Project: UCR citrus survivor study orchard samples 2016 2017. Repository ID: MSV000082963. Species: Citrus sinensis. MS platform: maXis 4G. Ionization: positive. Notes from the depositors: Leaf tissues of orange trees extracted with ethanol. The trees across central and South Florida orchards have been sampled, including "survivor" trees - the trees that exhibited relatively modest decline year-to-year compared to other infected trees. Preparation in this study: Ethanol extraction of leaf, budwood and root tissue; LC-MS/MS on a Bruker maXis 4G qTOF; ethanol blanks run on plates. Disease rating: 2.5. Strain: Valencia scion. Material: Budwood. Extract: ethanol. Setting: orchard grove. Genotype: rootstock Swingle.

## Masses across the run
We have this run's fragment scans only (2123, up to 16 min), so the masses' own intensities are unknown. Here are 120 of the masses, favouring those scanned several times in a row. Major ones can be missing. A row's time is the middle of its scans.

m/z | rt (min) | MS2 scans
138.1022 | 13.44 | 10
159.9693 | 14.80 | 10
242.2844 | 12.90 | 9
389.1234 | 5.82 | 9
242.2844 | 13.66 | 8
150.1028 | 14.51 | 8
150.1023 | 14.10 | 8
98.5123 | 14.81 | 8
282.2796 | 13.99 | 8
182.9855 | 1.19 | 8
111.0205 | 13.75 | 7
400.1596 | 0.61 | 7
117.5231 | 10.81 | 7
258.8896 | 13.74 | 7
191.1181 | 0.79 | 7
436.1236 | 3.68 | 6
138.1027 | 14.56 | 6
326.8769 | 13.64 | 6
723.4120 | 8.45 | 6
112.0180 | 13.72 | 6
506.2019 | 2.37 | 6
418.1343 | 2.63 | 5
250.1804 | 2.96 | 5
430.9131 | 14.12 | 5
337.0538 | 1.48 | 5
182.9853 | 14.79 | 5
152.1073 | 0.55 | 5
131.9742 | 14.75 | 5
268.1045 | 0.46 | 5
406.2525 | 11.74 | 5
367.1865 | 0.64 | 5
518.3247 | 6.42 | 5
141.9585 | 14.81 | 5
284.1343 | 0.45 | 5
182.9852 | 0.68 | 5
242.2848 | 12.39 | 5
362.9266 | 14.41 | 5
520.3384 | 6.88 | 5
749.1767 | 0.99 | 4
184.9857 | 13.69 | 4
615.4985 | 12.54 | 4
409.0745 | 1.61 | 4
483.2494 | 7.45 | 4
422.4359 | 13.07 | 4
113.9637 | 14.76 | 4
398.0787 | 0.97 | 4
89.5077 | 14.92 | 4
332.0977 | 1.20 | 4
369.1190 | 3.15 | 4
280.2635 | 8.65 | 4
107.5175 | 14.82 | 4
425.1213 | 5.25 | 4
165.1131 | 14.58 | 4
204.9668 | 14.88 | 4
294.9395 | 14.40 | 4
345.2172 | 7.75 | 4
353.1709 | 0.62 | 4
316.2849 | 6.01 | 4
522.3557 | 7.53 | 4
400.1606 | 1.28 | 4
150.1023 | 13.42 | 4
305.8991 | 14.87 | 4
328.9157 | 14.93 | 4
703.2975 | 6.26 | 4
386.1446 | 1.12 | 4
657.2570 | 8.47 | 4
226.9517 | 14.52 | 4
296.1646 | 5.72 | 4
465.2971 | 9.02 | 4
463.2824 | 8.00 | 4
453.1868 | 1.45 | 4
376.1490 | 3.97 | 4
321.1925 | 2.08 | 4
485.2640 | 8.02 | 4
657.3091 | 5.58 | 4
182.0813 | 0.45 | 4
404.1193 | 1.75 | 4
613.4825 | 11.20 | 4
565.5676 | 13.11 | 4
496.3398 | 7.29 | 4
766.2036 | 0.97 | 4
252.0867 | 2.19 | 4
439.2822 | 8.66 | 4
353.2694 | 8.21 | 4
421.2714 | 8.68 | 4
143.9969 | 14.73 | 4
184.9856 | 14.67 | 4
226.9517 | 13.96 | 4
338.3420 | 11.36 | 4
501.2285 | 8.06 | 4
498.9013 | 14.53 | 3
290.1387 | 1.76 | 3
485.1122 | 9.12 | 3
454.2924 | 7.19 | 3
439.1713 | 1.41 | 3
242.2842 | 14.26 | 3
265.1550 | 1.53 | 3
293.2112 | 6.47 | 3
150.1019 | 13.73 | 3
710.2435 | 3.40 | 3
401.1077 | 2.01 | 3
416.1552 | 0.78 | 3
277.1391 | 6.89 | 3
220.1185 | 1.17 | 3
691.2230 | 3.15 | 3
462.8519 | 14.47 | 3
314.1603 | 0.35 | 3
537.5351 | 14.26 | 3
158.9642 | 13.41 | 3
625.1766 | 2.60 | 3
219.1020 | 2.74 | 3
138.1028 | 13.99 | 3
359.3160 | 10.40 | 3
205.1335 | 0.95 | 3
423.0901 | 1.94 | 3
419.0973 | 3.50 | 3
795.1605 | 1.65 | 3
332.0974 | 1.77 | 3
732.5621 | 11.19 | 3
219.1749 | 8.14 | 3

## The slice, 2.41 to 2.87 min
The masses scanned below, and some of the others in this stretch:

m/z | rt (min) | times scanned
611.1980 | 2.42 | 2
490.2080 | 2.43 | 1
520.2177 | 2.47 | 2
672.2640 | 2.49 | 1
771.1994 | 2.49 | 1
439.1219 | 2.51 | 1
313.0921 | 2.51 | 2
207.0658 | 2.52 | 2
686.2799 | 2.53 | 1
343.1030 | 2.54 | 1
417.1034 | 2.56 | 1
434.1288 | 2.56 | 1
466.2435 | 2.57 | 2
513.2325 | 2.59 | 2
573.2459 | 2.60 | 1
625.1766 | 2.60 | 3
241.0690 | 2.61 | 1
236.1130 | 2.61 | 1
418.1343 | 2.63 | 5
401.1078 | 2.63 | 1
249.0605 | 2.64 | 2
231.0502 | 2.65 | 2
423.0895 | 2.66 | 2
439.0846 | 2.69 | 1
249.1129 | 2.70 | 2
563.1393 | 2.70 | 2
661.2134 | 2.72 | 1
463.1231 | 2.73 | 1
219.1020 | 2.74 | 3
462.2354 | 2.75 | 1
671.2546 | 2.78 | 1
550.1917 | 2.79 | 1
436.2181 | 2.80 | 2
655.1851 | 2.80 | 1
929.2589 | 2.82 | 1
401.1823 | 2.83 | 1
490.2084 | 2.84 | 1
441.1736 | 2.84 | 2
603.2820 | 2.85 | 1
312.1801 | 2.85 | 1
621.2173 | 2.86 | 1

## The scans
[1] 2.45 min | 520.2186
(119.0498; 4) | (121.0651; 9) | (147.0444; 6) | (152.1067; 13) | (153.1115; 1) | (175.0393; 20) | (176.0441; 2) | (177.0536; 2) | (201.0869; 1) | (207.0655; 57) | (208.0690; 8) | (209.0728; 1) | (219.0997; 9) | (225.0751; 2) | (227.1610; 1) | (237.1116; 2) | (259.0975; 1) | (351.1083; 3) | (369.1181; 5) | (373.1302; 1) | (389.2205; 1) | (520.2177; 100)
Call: C26H34NO10+; most likely C26H33NO10 as [M+H]+. No structure assigned.
Peaks: 119.0498 C8H7O+ | 121.0651 C8H9O+ | 147.0444 C9H7O2+ | 152.1067 C9H14NO+ | 175.0393 C10H7O3+ | 207.0655 C11H11O4+ | 351.1083 C17H19O8+ | 369.1181 C17H21O9+ | 520.2177 precursor
Ranked candidates for C26H33NO10 [M+H]+: CNCCc1ccc(OC2OC(COC(=O)C=Cc3cc(OC)c(O)c(OC)c3)C(O)C(O)C2O)cc1 (in silico) (0.21) | something else (0.79)

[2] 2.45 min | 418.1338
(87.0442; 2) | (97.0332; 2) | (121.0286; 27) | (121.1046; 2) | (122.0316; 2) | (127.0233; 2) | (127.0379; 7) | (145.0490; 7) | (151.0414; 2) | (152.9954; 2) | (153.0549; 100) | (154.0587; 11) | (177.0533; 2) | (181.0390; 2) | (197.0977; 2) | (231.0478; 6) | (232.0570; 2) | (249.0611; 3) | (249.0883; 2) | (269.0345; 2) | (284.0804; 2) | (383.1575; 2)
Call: C17H24NO11+; most likely C17H20O11 as [M+NH4]+. No structure assigned.
Peaks: 121.0286 C7H5O2+ | 127.0379 C6H7O3+ | 145.0490 C6H9O4+ | 153.0549 C8H9O3+
Ranked candidates for C17H20O11 [M+NH4]+: COC(=O)c1ccccc1OC1OC(COC(=O)CC(=O)O)C(O)C(O)C1O (in silico) (0.12) | COC(=O)c1ccc(OC2OC(COC(=O)CC(=O)O)C(O)C(O)C2O)cc1 (in silico) (0.03) | something else (0.85)

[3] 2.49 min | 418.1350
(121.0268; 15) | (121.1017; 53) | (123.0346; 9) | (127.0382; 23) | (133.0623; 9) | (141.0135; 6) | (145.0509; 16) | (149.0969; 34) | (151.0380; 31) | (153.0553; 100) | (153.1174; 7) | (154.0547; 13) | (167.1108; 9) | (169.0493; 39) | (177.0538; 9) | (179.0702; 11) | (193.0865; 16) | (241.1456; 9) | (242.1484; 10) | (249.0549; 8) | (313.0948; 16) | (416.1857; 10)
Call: C17H24NO11+; most likely C17H20O11 as [M+NH4]+. No structure assigned. This scan alone may not settle the call.
Peaks: 121.1017 C9H13+ | 127.0382 C6H7O3+ | 145.0509 C6H9O4+ | 149.0969 C10H13O+ | 151.0380 C8H7O3+ | 153.0553 C8H9O3+ | 169.0493 C8H9O4+ | 177.0538 C10H9O3+ | 179.0702 C10H11O3+ | 193.0865 C11H13O3+ | 241.1456 C13H21O4+ | 313.0948 C14H17O8+
Ranked candidates for C17H20O11 [M+NH4]+: COC(=O)c1ccccc1OC1OC(COC(=O)CC(=O)O)C(O)C(O)C1O (in silico) (0.11) | COC(=O)c1ccc(OC2OC(COC(=O)CC(=O)O)C(O)C(O)C2O)cc1 (in silico) (0.03) | something else (0.86)

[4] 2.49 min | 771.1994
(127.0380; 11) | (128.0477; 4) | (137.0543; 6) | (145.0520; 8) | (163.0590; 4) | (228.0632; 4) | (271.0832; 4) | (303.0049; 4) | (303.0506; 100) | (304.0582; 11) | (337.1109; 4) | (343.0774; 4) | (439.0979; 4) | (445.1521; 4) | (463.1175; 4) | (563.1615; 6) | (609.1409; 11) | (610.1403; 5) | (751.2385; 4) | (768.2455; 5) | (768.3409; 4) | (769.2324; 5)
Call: C33H39O21+; most likely C33H38O21 as [M+H]+. No structure assigned.
Peaks: 127.0380 C6H7O3+ | 271.0832 C12H15O7+ | 303.0506 C15H11O7+ | 563.1615 C23H31O16+ | 609.1409 C27H29O16+
Ranked candidates for C33H40O22 [M+H-H2O]+: Quercetin 3-sophorotrioside, O=c1c(OC2OC(CO)C(O)C(O)C2OC2OC(CO)C(O)C(O)C2OC2OC(CO)C(O)C(O)C2O)c(-c2ccc(O)c(O)c2)oc2cc(O)cc(O)c12 (0.10) | something else (0.90)

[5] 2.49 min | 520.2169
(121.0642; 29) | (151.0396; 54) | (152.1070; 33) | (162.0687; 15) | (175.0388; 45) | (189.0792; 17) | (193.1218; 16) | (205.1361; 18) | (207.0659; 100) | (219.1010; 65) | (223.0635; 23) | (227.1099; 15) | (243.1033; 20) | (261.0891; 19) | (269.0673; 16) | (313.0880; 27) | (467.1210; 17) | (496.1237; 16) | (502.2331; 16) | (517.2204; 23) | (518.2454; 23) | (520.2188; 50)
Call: C26H34NO10+; most likely C26H33NO10 as [M+H]+. No structure assigned. This scan alone may not settle the call.
Peaks: 121.0642 C8H9O+ | 151.0396 C8H7O3+ | 152.1070 C9H14NO+ | 175.0388 C10H7O3+ | 193.1218 C12H17O2+ | 207.0659 C11H11O4+ | 219.1010 C13H15O3+ | 243.1033 C15H15O3+ | 269.0673 C12H13O7+ | 520.2188 precursor
Ranked candidates for C26H33NO10 [M+H]+: CNCCc1ccc(OC2OC(COC(=O)C=Cc3cc(OC)c(O)c(OC)c3)C(O)C(O)C2O)cc1 (in silico) (0.19) | something else (0.81)

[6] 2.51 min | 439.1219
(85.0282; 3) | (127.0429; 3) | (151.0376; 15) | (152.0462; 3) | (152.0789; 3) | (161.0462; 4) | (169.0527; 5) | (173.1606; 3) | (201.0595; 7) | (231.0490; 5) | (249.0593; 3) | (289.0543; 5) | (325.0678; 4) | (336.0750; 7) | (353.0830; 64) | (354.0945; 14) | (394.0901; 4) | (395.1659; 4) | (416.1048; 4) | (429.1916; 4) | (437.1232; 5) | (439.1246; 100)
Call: C18H24NaO11+; most likely C18H24O11 as [M+Na]+. No structure assigned. This scan alone may not settle the call.
Peaks: 85.0282 C4H5O2+ | 151.0376 C6H8NaO3+ | 201.0595 C5H13O8+ | 353.0830 C14H18NaO9+ | 439.1246 precursor
Ranked candidates for C18H24O11 [M+Na]+: COc1cc(C(=O)OCC2OC(OC(C)(C)C(=O)O)C(O)C(O)C2O)ccc1O (in silico) (0.16) | something else (0.84)

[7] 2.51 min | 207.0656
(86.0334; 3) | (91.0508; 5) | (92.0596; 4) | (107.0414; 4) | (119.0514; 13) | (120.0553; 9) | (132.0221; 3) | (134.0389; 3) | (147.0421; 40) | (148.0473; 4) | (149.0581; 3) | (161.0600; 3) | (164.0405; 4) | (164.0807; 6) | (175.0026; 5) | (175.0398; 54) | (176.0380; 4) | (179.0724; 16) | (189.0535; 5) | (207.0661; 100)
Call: Ion formula C11H11O4+; adduct and structure open. This scan alone may not settle the call.

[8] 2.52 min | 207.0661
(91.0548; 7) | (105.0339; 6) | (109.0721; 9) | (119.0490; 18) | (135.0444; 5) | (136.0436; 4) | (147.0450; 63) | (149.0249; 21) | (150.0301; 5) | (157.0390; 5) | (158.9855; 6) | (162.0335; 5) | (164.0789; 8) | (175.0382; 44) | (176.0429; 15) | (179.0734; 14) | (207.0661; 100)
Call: Ion formula C11H11O4+; adduct and structure open.
Peaks: 91.0548 C7H7+ | 105.0339 C7H5O+ | 119.0490 C8H7O+ | 135.0444 C8H7O2+ | 147.0450 C9H7O2+ | 149.0249 C8H5O3+ | 175.0382 C10H7O3+ | 207.0661 precursor

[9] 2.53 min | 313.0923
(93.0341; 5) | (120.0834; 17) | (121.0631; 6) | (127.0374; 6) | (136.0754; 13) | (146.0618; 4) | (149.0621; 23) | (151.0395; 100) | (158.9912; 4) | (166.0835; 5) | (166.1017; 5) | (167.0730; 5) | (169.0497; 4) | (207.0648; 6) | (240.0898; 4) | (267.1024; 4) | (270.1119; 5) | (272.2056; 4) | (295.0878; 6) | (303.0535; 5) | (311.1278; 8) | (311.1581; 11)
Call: Tentative composition C14H17O8+.
Peaks: 93.0341 C6H5O+ | 151.0395 C8H7O3+ | 207.0648 C11H11O4+

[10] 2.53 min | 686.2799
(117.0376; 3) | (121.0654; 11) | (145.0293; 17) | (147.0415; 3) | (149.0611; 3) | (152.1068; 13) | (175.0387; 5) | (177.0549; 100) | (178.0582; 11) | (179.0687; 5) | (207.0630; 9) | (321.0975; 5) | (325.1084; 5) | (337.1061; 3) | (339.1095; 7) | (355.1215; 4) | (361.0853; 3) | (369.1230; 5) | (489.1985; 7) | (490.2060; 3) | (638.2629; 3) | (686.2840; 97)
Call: C35H44NO13+; most likely C35H43NO13 as [M+H]+. No structure assigned.
Peaks: 121.0654 C8H9O+ | 145.0293 C9H5O2+ | 152.1068 C9H14NO+ | 175.0387 C10H7O3+ | 177.0549 C10H9O3+ | 321.0975 C16H17O7+ | 325.1084 C19H17O5+ | 339.1095 C16H19O8+ | 489.1985 C22H33O12+ | 686.2840 precursor

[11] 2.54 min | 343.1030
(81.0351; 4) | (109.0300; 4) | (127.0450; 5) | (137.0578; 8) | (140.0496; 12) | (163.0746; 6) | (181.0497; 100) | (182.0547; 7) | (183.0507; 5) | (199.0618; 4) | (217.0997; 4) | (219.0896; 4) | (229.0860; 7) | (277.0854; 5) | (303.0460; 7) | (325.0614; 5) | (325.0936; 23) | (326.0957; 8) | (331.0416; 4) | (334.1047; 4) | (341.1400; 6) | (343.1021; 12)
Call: C15H19O9+; most likely C15H18O9 as [M+H]+. No structure assigned.
Peaks: 109.0300 C6H5O2+ | 163.0746 C10H11O2+ | 181.0497 C9H9O4+ | 183.0507 C5H11O7+ | 229.0860 C14H13O3+ | 325.0936 C15H17O8+ | 343.1021 precursor

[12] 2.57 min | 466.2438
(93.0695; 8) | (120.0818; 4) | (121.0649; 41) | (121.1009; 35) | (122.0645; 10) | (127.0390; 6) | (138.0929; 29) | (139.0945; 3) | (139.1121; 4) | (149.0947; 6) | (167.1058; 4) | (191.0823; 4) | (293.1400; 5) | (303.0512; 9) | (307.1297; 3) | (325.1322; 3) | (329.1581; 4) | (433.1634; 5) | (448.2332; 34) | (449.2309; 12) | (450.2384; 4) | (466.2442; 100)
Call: C24H36NO8+; most likely C24H35NO8 as [M+H]+. No structure assigned.
Peaks: 93.0695 C7H9+ | 120.0818 C8H10N+ | 121.0649 C8H9O+ | 121.1009 C9H13+ | 127.0390 C6H7O3+ | 138.0929 C8H12NO+ | 139.1121 C9H15O+ | 167.1058 C10H15O2+ | 293.1400 C16H21O5+ | 329.1581 C16H25O7+ | 448.2332 C24H34NO7+ | 466.2442 precursor

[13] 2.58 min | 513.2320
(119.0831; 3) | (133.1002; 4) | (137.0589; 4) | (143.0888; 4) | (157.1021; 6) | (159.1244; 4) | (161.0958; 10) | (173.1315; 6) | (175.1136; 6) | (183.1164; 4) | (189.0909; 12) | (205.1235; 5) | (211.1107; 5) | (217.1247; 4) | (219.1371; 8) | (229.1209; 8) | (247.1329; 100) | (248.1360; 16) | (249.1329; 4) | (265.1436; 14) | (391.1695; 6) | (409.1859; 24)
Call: C25H37O11+; most likely C25H36O11 as [M+H]+. No structure assigned.
Peaks: 137.0589 C8H9O2+ | 157.1021 C12H13+ | 161.0958 C11H13O+ | 173.1315 C13H17+ | 175.1136 C12H15O+ | 189.0909 C12H13O2+ | 205.1235 C13H17O2+ | 211.1107 C15H15O+ | 219.1371 C14H19O2+ | 229.1209 C15H17O2+ | 247.1329 C15H19O3+ | 265.1436 C15H21O4+ | 409.1859 C21H29O8+

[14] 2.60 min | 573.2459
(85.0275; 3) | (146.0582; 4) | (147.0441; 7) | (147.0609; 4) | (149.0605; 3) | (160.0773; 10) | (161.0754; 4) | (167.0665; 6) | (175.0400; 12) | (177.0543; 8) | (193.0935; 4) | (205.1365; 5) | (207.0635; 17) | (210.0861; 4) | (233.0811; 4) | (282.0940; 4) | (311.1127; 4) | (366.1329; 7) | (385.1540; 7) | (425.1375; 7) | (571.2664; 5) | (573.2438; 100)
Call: Tentative composition C29H37N2O10+. This scan alone may not settle the call.
Peaks: 85.0275 C4H5O2+ | 147.0441 C9H7O2+ | 149.0605 C9H9O2+ | 160.0773 C10H10NO+ | 167.0665 C4H11N2O5+ | 175.0400 C10H7O3+ | 177.0543 C10H9O3+ | 233.0811 C13H13O4+ | 282.0940 C20H12NO+ | 311.1127 C15H19O7+ | 366.1329 C21H20NO5+ | 573.2438 precursor

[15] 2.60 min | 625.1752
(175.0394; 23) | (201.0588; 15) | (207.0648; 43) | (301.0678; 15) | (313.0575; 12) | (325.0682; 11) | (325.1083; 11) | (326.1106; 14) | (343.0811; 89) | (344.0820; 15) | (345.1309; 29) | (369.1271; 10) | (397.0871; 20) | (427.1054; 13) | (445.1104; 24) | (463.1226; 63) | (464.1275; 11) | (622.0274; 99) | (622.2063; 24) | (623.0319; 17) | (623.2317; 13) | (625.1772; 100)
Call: Ion formula C28H33O16+; adduct and structure open.
Peaks: 175.0394 C10H7O3+ | 207.0648 C11H11O4+ | 313.0575 C13H13O9+ | 325.1083 C19H17O5+ | 343.0811 C18H15O7+ | 345.1309 C19H21O6+ | 445.1104 C22H21O10+ | 463.1226 C22H23O11+ | 625.1772 precursor

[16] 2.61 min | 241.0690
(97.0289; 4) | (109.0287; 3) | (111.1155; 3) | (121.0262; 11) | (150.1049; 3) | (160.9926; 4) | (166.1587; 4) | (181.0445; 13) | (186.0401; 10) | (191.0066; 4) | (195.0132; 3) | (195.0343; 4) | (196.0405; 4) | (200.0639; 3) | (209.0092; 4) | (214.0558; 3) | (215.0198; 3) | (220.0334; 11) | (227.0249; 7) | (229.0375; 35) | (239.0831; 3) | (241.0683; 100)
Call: Tentative composition C9H14NaO6+. This scan alone may not settle the call.

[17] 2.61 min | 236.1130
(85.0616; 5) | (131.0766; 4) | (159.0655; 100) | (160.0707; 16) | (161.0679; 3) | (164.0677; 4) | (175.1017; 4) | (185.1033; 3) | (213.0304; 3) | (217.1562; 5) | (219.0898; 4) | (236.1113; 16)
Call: Tentative composition C9H18NO6+.
Peaks: 159.0655 C7H11O4+ | 236.1113 precursor
Ranked candidates for C9H14O6 [M+NH4]+: triacetin, CC(=O)OCC(COC(C)=O)OC(C)=O (0.15) | something else (0.85)

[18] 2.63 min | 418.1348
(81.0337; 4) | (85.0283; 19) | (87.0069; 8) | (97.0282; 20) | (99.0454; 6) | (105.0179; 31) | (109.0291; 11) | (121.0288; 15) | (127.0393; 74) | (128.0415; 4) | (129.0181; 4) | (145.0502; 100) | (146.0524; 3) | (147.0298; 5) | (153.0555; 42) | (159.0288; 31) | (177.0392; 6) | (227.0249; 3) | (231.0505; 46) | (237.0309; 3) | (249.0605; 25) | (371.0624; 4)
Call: C17H24NO11+; most likely C17H20O11 as [M+NH4]+. No structure assigned. Likely class: Organooxygen compounds.
Peaks: 81.0337 C5H5O+ | 85.0283 C4H5O2+ | 87.0069 C3H3O3+ | 97.0282 C5H5O2+ | 99.0454 C5H7O2+ | 105.0179 C3H5O4+ | 109.0291 C6H5O2+ | 121.0288 C7H5O2+ | 127.0393 C6H7O3+ | 129.0181 C5H5O4+ | 145.0502 C6H9O4+ | 147.0298 C5H7O5+ | 153.0555 C8H9O3+ | 159.0288 C6H7O5+ | 177.0392 C6H9O6+ | 231.0505 C9H11O7+ | 249.0605 C9H13O8+
Ranked candidates for C17H20O11 [M+NH4]+: COC(=O)c1ccccc1OC1OC(COC(=O)CC(=O)O)C(O)C(O)C1O (in silico) (0.11) | something else (0.89)

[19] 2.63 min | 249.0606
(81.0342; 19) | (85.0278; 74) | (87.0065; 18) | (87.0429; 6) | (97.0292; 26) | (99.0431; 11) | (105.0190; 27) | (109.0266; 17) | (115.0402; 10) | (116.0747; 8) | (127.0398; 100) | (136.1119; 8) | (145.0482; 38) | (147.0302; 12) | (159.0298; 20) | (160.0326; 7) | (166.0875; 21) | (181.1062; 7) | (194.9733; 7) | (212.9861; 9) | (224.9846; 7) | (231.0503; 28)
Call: Ion formula C9H13O8+; adduct and structure open.
Peaks: 81.0342 C5H5O+ | 85.0278 C4H5O2+ | 87.0065 C3H3O3+ | 87.0429 C4H7O2+ | 97.0292 C5H5O2+ | 99.0431 C5H7O2+ | 105.0190 C3H5O4+ | 115.0402 C5H7O3+ | 127.0398 C6H7O3+ | 147.0302 C5H7O5+ | 159.0298 C6H7O5+ | 231.0503 C9H11O7+
Ranked candidates for C9H14O9 [M+H-H2O]+: O=C(O)CC(=O)OCC1OC(O)C(O)C(O)C1O (0.20) | something else (0.80)

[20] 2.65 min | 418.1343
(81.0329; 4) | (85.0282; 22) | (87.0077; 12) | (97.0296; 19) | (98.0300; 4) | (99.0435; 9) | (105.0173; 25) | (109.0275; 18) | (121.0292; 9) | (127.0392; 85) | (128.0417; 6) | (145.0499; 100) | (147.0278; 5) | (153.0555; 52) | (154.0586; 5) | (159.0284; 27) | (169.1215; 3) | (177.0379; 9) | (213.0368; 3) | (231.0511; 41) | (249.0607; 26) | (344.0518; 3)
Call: C17H24NO11+; most likely C17H20O11 as [M+NH4]+. No structure assigned.
Peaks: 85.0282 C4H5O2+ | 87.0077 C3H3O3+ | 97.0296 C5H5O2+ | 99.0435 C5H7O2+ | 105.0173 C3H5O4+ | 109.0275 C6H5O2+ | 121.0292 C7H5O2+ | 127.0392 C6H7O3+ | 145.0499 C6H9O4+ | 147.0278 C5H7O5+ | 153.0555 C8H9O3+ | 159.0284 C6H7O5+ | 231.0511 C9H11O7+ | 249.0607 C9H13O8+
Ranked candidates for C17H20O11 [M+NH4]+: COC(=O)c1ccccc1OC1OC(COC(=O)CC(=O)O)C(O)C(O)C1O (in silico) (0.11) | something else (0.89)

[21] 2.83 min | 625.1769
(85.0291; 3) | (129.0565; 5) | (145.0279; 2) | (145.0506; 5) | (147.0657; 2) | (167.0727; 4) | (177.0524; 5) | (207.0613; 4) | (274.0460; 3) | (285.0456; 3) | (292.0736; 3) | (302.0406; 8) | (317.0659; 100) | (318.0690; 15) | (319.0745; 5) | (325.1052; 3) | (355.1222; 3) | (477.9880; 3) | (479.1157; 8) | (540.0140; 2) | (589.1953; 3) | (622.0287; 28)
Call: Tentative: isorhamnetin-3-O-rutinoside (C28H32O16, [M+H]+), COc1cc(-c2oc3cc(O)cc(O)c3c(=O)c2OC2OC(COC3OC(C)C(O)C(O)C3O)C(O)C(O)C2O)ccc1O, or a close isomer. Could also be Isorhamnetin 3-O-neohesperidoside (COc1cc(-c2oc3cc(O)cc(O)c3c(=O)c2OC2OC(CO)C(O)C(O)C2OC2OC(C)C(O)C(O)C2O)ccc1O).
Peaks: 85.0291 C4H5O2+ | 145.0506 C6H9O4+ | 147.0657 C6H11O4+ | 317.0659 C16H13O7+ | 479.1157 C22H23O12+

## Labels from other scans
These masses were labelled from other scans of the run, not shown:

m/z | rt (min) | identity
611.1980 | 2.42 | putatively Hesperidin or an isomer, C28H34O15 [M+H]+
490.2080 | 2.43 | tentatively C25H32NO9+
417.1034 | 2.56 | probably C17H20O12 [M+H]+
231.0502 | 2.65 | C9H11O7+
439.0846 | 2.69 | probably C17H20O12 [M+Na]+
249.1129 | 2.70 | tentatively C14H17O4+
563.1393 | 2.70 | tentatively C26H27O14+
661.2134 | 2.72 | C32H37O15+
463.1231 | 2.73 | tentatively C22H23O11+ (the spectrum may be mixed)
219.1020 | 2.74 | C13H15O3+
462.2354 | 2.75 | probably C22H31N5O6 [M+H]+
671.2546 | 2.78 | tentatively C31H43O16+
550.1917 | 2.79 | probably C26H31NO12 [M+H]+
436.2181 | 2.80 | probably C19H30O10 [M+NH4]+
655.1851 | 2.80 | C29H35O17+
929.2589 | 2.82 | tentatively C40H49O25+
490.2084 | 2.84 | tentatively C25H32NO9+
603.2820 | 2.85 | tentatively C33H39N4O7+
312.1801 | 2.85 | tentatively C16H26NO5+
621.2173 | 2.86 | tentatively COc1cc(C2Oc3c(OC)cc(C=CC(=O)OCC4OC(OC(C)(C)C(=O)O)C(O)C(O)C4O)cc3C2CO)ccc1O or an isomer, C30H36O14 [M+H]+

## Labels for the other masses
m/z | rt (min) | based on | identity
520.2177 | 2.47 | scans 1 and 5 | probably C26H33NO10 [M+H]+
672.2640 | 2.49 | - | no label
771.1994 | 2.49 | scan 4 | probably C33H38O21 [M+H]+
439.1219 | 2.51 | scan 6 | probably C18H24O11 [M+Na]+
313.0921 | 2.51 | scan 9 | tentatively C14H17O8+
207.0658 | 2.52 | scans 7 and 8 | probably C11H11O4+
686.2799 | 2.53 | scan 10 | probably C35H43NO13 [M+H]+
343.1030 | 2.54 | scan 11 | probably C15H18O9 [M+H]+
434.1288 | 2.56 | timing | probably [M+NH4]+ of the molecule that gives 417.1034 (C17H20O12)
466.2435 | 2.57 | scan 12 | probably C24H35NO8 [M+H]+
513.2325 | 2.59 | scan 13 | probably C25H36O11 [M+H]+
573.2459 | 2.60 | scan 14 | tentatively C29H37N2O10+
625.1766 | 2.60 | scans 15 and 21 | tentatively isorhamnetin-3-O-rutinoside or an isomer, C28H32O16 [M+H]+
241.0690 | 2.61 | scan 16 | tentatively C9H14NaO6+
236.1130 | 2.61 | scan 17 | tentatively C9H18NO6+
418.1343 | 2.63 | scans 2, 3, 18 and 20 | probably C17H20O11 [M+NH4]+
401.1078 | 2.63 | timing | probably [M+H]+ of the molecule that gives 418.1343 (C17H20O11)
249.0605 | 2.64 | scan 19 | C9H13O8+
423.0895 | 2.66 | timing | probably [M+Na]+ of the molecule that gives 418.1343 (C17H20O11)
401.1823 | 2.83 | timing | probably [M+H-H2O]+ of the molecule that gives 436.2181 (C19H30O10)
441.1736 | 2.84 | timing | probably [M+Na]+ of the molecule that gives 436.2181 (C19H30O10)

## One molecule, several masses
- At 2.56 min, 2 masses probably come from one molecule, C17H20O12: 417.1034 [M+H]+ and 434.1288 [M+NH4]+.
- At 2.63 min, 3 masses probably come from one molecule, C17H20O11: 418.1343 [M+NH4]+, 401.1078 [M+H]+ and 423.0895 [M+Na]+.
- At 2.80 min, 3 masses probably come from one molecule, C19H30O10: 436.2181 [M+NH4]+, 441.1736 [M+Na]+ and 401.1823 [M+H-H2O]+.